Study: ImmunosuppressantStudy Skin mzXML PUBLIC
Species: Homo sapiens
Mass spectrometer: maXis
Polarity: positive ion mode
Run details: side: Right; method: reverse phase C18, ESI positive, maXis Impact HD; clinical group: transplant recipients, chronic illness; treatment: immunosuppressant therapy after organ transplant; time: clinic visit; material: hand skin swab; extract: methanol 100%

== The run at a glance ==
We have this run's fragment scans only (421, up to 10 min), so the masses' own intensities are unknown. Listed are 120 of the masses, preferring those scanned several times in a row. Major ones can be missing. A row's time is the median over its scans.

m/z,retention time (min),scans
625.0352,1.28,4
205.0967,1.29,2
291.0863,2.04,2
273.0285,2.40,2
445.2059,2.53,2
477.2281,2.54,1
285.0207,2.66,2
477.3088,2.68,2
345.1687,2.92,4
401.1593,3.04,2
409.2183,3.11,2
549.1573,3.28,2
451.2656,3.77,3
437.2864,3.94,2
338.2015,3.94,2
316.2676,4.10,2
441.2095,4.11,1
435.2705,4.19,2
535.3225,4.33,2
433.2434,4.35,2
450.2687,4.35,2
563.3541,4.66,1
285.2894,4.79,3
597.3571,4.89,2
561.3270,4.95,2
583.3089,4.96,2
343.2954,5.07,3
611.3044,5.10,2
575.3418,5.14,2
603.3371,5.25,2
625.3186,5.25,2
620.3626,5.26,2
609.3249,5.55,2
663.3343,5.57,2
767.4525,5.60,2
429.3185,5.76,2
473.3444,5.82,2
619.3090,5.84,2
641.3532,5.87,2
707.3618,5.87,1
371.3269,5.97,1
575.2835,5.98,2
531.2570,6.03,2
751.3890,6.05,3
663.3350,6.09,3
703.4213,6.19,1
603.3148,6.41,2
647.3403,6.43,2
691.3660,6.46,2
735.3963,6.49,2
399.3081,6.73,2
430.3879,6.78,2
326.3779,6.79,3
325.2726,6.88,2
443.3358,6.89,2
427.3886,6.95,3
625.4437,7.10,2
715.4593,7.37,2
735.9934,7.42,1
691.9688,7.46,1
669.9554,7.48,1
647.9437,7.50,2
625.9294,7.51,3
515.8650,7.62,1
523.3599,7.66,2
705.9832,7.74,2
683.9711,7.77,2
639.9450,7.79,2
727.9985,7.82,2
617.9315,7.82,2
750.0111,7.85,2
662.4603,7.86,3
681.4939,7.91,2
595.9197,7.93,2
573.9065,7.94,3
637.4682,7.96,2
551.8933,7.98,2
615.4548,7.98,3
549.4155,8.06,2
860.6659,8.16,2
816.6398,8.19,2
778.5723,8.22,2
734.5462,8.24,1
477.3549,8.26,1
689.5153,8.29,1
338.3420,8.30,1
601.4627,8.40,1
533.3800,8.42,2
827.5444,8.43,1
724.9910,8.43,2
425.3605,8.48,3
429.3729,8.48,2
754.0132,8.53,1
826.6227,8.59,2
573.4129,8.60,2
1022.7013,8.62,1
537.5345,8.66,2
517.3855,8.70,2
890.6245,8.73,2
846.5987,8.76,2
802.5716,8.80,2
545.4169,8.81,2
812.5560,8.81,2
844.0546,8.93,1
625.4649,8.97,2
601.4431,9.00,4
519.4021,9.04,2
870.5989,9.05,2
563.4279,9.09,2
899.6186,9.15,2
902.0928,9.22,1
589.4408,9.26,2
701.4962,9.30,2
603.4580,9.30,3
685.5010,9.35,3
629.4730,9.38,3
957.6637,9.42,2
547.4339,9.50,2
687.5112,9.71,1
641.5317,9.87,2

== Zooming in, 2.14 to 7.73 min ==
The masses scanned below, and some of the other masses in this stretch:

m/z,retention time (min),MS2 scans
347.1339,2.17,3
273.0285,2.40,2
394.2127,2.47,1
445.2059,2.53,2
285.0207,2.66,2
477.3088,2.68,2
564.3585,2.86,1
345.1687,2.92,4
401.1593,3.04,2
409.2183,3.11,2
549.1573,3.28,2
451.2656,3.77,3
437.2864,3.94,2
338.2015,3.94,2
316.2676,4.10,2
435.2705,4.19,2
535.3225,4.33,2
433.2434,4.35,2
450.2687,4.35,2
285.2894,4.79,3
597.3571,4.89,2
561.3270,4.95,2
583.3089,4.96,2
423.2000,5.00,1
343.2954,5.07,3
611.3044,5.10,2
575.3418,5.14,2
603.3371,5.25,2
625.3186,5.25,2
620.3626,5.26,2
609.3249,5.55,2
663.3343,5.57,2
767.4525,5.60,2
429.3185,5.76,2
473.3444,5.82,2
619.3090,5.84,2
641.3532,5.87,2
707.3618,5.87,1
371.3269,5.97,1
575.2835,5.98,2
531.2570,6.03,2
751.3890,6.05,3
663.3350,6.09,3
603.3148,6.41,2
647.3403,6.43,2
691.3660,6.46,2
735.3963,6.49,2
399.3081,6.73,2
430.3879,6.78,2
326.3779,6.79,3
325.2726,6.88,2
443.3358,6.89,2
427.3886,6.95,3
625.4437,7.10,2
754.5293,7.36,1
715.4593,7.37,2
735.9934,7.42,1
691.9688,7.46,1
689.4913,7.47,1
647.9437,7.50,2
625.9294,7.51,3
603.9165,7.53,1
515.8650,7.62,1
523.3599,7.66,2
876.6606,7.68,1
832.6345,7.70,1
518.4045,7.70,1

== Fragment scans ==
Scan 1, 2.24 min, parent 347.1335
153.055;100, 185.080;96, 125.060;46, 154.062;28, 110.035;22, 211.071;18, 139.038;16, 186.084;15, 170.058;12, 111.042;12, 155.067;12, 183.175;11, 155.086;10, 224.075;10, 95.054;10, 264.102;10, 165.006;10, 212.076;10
C15H23O9+; most likely C15H22O9 as [M+H]+. No structure assigned.
Fragment ions: 185.080: C9H13O4+; 170.058: C8H10O4+•; 155.086: C12H11+; 154.062: C8H10O3+•; 153.055: C8H9O3+; 139.038: C7H7O3+; 125.060: C7H9O2+; 110.035: C6H6O2+•

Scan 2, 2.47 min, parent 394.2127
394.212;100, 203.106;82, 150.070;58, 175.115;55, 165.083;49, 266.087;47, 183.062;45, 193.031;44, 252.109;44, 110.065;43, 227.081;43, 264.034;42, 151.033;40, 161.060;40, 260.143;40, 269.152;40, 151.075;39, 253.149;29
Tentative composition C23H28N3O3+.

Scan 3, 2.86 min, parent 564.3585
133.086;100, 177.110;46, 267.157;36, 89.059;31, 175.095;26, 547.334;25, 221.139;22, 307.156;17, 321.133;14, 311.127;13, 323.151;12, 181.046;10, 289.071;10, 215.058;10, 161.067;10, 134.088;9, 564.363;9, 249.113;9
[M+NH4]+ of C24H50O13, probably dodecaethylene glycol, OCCOCCOCCOCCOCCOCCOCCOCCOCCOCCOCCOCCO. Class: Organooxygen compounds.
Candidates for C24H50O13 [M+NH4]+, with the chance of each: 82% dodecaethylene glycol, OCCOCCOCCOCCOCCOCCOCCOCCOCCOCCOCCOCCO; 4% OCCOCCOCCOCCOCCOCCCCOCCOCCOCCOCCOCCOO; 14% none of these
Fragment ions: 564.363: precursor; 547.334: C24H51O13+ (NH3 lost); 307.156: C17H23O5+; 249.113: C14H17O4+; 221.139: C10H21O5+ from *CCOCCOCCOCCOCCO; 215.058: C12H9NO3+•; 175.095: C8H15O4+; 133.086: C6H13O3+ from *CCOCCOCCO; 89.059: C4H9O2+ from *CCOCCO

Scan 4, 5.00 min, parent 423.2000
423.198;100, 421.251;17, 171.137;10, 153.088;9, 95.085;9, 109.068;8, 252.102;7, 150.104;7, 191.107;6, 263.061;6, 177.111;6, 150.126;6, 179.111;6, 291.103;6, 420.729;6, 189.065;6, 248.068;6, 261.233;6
Small ions: 95.085 C7H11+.

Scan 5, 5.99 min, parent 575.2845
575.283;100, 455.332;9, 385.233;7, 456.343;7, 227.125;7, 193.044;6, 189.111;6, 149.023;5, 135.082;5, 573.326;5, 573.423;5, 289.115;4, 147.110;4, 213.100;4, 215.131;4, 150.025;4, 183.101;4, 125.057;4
Tentative composition C29H44NaO10+. A better scan would help confirm this.

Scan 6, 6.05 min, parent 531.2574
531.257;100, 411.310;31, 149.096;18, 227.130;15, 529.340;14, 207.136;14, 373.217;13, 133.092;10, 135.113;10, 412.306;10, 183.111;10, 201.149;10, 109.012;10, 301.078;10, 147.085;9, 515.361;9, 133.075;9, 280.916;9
Not annotated.

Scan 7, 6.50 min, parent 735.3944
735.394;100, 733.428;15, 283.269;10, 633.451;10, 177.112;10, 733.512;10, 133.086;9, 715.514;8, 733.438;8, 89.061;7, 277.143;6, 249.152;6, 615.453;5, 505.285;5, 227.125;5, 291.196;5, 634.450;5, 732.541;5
Small ions: 89.061 C4H9O2+. Often a marker: 89.061 (polyethylene glycol unit); isomers are possible.

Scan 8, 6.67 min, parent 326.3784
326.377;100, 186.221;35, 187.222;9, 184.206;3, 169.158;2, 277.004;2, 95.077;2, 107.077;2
[M]+ of C22H48N; probably Didecyl-dimethylammonium, CCCCCCCCCC[N+](C)(C)CCCCCCCCCC or a near isomer. Class: Organonitrogen compounds. A better scan would help confirm this.
Candidates for C22H48N [M]+, with the chance of each: 27% Didecyl-dimethylammonium, CCCCCCCCCC[N+](C)(C)CCCCCCCCCC; 73% none of these
Fragment ions: 326.377: precursor; 186.221: C12H28N+; 184.206: C12H26N+

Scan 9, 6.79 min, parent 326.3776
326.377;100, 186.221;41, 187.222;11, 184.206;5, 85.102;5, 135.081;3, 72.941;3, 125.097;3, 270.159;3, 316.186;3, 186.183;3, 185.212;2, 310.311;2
[M]+ of C22H48N; a weak lead is Didecyl-dimethylammonium, CCCCCCCCCC[N+](C)(C)CCCCCCCCCC or something close to it. Class: Organonitrogen compounds.
Candidates for C22H48N [M]+, with the chance of each: 39% Didecyl-dimethylammonium, CCCCCCCCCC[N+](C)(C)CCCCCCCCCC; 61% none of these
Fragment ions: 326.377: precursor; 186.221: C12H28N+; 184.206: C12H26N+

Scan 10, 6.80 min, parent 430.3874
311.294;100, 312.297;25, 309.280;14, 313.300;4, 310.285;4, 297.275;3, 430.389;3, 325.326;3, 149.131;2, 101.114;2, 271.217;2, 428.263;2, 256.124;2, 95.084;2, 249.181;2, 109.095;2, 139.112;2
Tentative composition C25H52NO4+. A better scan would help confirm this.
Fragment ions: 430.389: precursor; 311.294: C20H39O2+

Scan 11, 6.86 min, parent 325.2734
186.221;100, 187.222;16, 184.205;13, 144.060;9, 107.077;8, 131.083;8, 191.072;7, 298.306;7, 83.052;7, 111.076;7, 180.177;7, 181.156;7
Tentative composition C20H37O3+. The call may need more than this one scan. Some main peaks are unassigned, so the spectrum may be mixed.

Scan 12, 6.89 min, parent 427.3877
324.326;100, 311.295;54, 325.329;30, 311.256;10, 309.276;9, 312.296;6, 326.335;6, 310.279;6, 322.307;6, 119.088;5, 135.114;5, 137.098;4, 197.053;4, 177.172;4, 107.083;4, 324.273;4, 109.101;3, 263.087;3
C25H51N2O3+; most likely C25H50N2O3 as [M+H]+. No structure assigned. A better scan would help confirm this.
Candidates for C25H50N2O3 [M+H]+, with the chance of each: 36% carboxymethyl-dimethyl-[3-(octadecanoylamino)propyl]azanium, CCCCCCCCCCCCCCCCCC(=O)NCCC[N+](C)(C)CC(=O)[O-]; 9% CC(C)CCCCCCCCCCCCCCC(=O)NCCC[N+](C)(C)CC(=O)[O-]; 55% none of these
Fragment ions: 324.326: C21H42NO+; 311.295: C20H39O2+; 135.114: C5H15N2O2+

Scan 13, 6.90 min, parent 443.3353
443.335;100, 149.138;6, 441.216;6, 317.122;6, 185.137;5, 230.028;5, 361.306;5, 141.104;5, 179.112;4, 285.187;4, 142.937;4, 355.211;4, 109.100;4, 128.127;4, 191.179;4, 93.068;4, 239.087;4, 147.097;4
Tentative composition C23H48NaO6+. This ion alone may not settle the call.

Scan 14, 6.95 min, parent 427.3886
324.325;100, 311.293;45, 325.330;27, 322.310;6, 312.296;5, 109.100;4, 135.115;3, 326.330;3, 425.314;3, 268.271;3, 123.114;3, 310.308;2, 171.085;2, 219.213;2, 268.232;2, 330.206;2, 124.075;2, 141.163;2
[M+H]+ of C25H50N2O3; a weak lead is carboxymethyl-dimethyl-[3-(octadecanoylamino)propyl]azanium, CCCCCCCCCCCCCCCCCC(=O)NCCC[N+](C)(C)CC(=O)[O-] or something close to it.
Fragment ions: 324.325: C21H42NO+; 322.310: C21H40NO+; 311.293: C20H39O2+

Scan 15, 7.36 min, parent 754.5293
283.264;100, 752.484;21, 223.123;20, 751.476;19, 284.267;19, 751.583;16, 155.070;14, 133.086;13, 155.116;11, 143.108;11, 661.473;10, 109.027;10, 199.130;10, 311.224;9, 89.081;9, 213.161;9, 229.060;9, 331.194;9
Small ions: 143.108 C8H15O2+.

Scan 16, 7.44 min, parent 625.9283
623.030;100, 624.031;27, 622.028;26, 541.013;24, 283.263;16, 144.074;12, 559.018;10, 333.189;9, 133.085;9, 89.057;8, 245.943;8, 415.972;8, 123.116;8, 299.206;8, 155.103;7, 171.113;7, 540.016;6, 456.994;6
Small ions: 123.116 C9H15+.

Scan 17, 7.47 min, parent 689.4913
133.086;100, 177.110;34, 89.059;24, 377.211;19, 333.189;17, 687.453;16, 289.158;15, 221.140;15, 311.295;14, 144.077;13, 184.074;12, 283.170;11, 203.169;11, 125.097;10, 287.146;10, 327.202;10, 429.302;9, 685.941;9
Small ions: 144.077 C5H10N3O2+, 133.086 C6H13O3+, 125.097 C8H13O+, 89.059 C4H9O2+. Often a marker: 133.086 (polyethylene glycol unit), 89.059 (polyethylene glycol unit); isomers are possible.

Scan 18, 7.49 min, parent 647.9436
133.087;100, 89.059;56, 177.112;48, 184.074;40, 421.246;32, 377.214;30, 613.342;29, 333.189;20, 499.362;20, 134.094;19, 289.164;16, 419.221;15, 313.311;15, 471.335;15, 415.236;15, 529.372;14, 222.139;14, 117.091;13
Small ions: 133.087 C6H13O3+, 89.059 C4H9O2+. Often a marker: 133.087 (polyethylene glycol unit), 89.059 (polyethylene glycol unit); isomers are possible.

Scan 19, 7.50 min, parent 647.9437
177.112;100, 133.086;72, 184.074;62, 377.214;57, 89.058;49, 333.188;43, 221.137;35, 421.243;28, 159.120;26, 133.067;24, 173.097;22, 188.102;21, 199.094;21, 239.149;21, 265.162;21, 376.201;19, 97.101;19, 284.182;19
Small ions: 133.086 C6H13O3+, 97.101 C7H13+. Often a marker: 133.086 (polyethylene glycol unit); isomers are possible.

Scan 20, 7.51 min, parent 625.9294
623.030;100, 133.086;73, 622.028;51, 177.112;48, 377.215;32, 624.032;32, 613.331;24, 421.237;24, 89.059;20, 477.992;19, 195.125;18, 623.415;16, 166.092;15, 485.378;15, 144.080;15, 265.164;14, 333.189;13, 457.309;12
Small ions: 144.080 C10H10N+, 133.086 C6H13O3+, 89.059 C4H9O2+. Often a marker: 133.086 (polyethylene glycol unit), 89.059 (polyethylene glycol unit); isomers are possible.

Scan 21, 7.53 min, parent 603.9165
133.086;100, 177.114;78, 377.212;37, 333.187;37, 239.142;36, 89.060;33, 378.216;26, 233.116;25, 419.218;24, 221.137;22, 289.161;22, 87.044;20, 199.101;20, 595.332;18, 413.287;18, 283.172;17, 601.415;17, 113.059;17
Small ions: 89.060 C4H9O2+, 87.044 C4H7O2+. Often a marker: 89.060 (polyethylene glycol unit); isomers are possible.

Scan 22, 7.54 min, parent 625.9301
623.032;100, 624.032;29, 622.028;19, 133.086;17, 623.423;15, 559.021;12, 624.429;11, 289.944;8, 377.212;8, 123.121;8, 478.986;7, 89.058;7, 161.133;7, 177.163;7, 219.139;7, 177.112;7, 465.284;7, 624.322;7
Small ions: 161.133 C12H17+, 133.086 C6H13O3+. Often a marker: 133.086 (polyethylene glycol unit); isomers are possible.

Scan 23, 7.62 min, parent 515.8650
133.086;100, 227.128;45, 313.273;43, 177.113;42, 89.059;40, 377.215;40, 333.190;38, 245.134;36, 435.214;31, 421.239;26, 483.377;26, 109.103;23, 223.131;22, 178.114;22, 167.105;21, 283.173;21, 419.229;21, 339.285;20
Small ions: 89.059 C4H9O2+. Often a marker: 89.059 (polyethylene glycol unit); isomers are possible.

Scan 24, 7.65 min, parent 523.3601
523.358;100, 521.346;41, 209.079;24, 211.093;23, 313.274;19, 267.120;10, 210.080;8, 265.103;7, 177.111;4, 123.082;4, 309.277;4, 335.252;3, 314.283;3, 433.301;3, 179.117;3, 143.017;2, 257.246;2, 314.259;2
The ion is C28H52NaO7+. Class: Glycerolipids.
Fragment ions: 523.358: precursor; 313.274: C19H37O3+; 309.277: C18H38NaO2+; 267.120: C12H20NaO5+; 211.093: C9H16NaO4+; 209.079: C9H14NaO4+

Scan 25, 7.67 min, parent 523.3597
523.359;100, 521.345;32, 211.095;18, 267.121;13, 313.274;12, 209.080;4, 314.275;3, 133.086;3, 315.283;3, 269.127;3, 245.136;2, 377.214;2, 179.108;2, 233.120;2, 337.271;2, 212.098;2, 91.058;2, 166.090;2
The ion is C28H52NaO7+. Class: Glycerolipids.
Fragment ions: 523.359: precursor; 337.271: C19H38NaO3+; 313.274: C19H37O3+; 267.121: C12H20NaO5+; 245.136: C10H22NaO5+; 211.095: C9H16NaO4+; 209.080: C9H14NaO4+; 179.108: C11H15O2+

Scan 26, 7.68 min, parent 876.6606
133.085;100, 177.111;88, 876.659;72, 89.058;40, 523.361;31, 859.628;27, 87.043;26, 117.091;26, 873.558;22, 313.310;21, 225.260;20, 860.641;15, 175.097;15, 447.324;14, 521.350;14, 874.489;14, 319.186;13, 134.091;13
Tentative composition C44H94NO15+.

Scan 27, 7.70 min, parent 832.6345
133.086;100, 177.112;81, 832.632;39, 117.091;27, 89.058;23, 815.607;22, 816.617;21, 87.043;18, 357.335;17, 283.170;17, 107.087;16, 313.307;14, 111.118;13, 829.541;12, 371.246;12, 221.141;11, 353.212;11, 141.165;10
C42H90NO14+; most likely C42H86O14 as [M+NH4]+. No structure assigned.
Candidates for C42H86O14 [M+NH4]+, with the chance of each: 26% CCCCCCCCCCCCCCCCOCCOCCOCCOCCOCCOCCOCCOCCOCCOCCOCCOCCOCCO; 74% none of these
Fragment ions: 832.632: precursor; 815.607: C42H87O14+ (NH3 lost); 371.246: C23H33NO3+•; 357.335: C22H45O3+; 353.212: C23H29O3+; 283.170: C19H23O2+; 221.141: C13H19NO2+•; 177.112: C8H17O4+; 141.165: C10H21+; 133.086: C6H13O3+; 117.091: C6H13O2+; 111.118: C8H15+

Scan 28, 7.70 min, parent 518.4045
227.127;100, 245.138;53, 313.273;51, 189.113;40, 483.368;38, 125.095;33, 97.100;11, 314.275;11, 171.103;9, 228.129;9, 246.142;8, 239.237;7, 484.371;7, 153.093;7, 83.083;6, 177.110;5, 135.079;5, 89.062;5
Tentative composition C28H56NO7+.
Fragment ions: 483.368: C28H51O6+ (H2O + NH3 lost); 313.273: C19H37O3+; 245.138: C12H21O5+; 239.237: C16H31O+; 227.127: C12H19O4+; 189.113: C9H17O4+; 171.103: C9H15O3+; 135.079: C9H11O+; 97.100: C7H13+

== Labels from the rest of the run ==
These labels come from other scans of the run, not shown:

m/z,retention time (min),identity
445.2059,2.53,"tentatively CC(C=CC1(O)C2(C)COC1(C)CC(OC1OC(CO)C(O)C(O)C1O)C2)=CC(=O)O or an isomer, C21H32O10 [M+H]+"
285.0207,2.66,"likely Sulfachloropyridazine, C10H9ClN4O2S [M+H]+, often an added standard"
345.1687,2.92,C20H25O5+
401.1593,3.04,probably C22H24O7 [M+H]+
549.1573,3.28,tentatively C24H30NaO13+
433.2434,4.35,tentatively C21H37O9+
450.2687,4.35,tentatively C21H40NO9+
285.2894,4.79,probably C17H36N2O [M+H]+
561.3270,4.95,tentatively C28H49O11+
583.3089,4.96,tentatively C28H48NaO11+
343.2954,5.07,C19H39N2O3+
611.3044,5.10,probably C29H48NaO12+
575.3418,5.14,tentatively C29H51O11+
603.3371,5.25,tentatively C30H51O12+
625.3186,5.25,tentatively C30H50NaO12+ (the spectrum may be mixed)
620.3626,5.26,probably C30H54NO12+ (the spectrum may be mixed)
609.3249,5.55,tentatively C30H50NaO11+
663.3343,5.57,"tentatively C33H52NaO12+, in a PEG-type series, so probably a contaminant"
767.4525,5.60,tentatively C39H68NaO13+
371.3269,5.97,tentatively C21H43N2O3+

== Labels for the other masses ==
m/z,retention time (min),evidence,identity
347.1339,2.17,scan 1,probably C15H22O9 [M+H]+
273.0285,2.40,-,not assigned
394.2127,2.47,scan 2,tentatively C23H28N3O3+
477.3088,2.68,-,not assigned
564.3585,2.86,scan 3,"likely dodecaethylene glycol, C24H50O13 [M+NH4]+, usually a lab contaminant"
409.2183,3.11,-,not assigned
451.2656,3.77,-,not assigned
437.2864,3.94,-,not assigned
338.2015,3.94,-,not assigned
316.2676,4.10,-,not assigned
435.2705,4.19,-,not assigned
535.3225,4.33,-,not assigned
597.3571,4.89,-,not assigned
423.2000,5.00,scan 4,not assigned
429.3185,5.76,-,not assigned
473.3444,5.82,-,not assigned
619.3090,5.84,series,"probably a PEG-type polymer or detergent, one of a series 44.026 Da apart in neutral mass"
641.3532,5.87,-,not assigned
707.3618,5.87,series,"probably a PEG-type polymer or detergent, one of a series 44.026 Da apart in neutral mass"
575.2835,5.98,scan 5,"tentatively C29H44NaO10+, in a PEG-type series, so probably a contaminant"
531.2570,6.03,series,"probably a PEG-type polymer or detergent, one of a series 44.026 Da apart in neutral mass"
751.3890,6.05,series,"probably a PEG-type polymer or detergent, one of a series 44.026 Da apart in neutral mass"
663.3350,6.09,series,"probably a PEG-type polymer or detergent, one of a series 44.026 Da apart in neutral mass"
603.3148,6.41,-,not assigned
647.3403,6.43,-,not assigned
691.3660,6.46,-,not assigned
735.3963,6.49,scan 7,not assigned
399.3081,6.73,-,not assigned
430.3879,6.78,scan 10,tentatively C25H52NO4+
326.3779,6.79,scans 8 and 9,"likely Didecyl-dimethylammonium or an isomer, C22H48N [M]+, usually a lab contaminant"
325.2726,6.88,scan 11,tentatively C20H37O3+ (the spectrum may be mixed)
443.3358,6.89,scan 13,tentatively C23H48NaO6+
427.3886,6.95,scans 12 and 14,"tentatively carboxymethyl-dimethyl-[3-(octadecanoylamino)propyl]azanium or an isomer, C25H50N2O3 [M+H]+, usually a lab contaminant"
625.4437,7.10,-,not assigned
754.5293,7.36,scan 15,not assigned
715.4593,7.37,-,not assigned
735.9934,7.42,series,"probably a PEG-type polymer or detergent, one of a series 44.026 Da apart in neutral mass"
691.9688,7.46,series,"probably a PEG-type polymer or detergent, one of a series 44.026 Da apart in neutral mass"
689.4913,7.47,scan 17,not assigned
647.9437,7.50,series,"probably a PEG-type polymer or detergent, one of a series 44.026 Da apart in neutral mass"
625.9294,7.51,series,"probably a PEG-type polymer or detergent, one of a series 44.026 Da apart in neutral mass"
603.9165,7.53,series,"probably a PEG-type polymer or detergent, one of a series 44.026 Da apart in neutral mass"
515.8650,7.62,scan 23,not assigned
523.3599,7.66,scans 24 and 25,C28H52NaO7+
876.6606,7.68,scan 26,tentatively C44H94NO15+
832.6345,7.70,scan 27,probably C42H86O14 [M+NH4]+
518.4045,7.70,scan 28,tentatively C28H56NO7+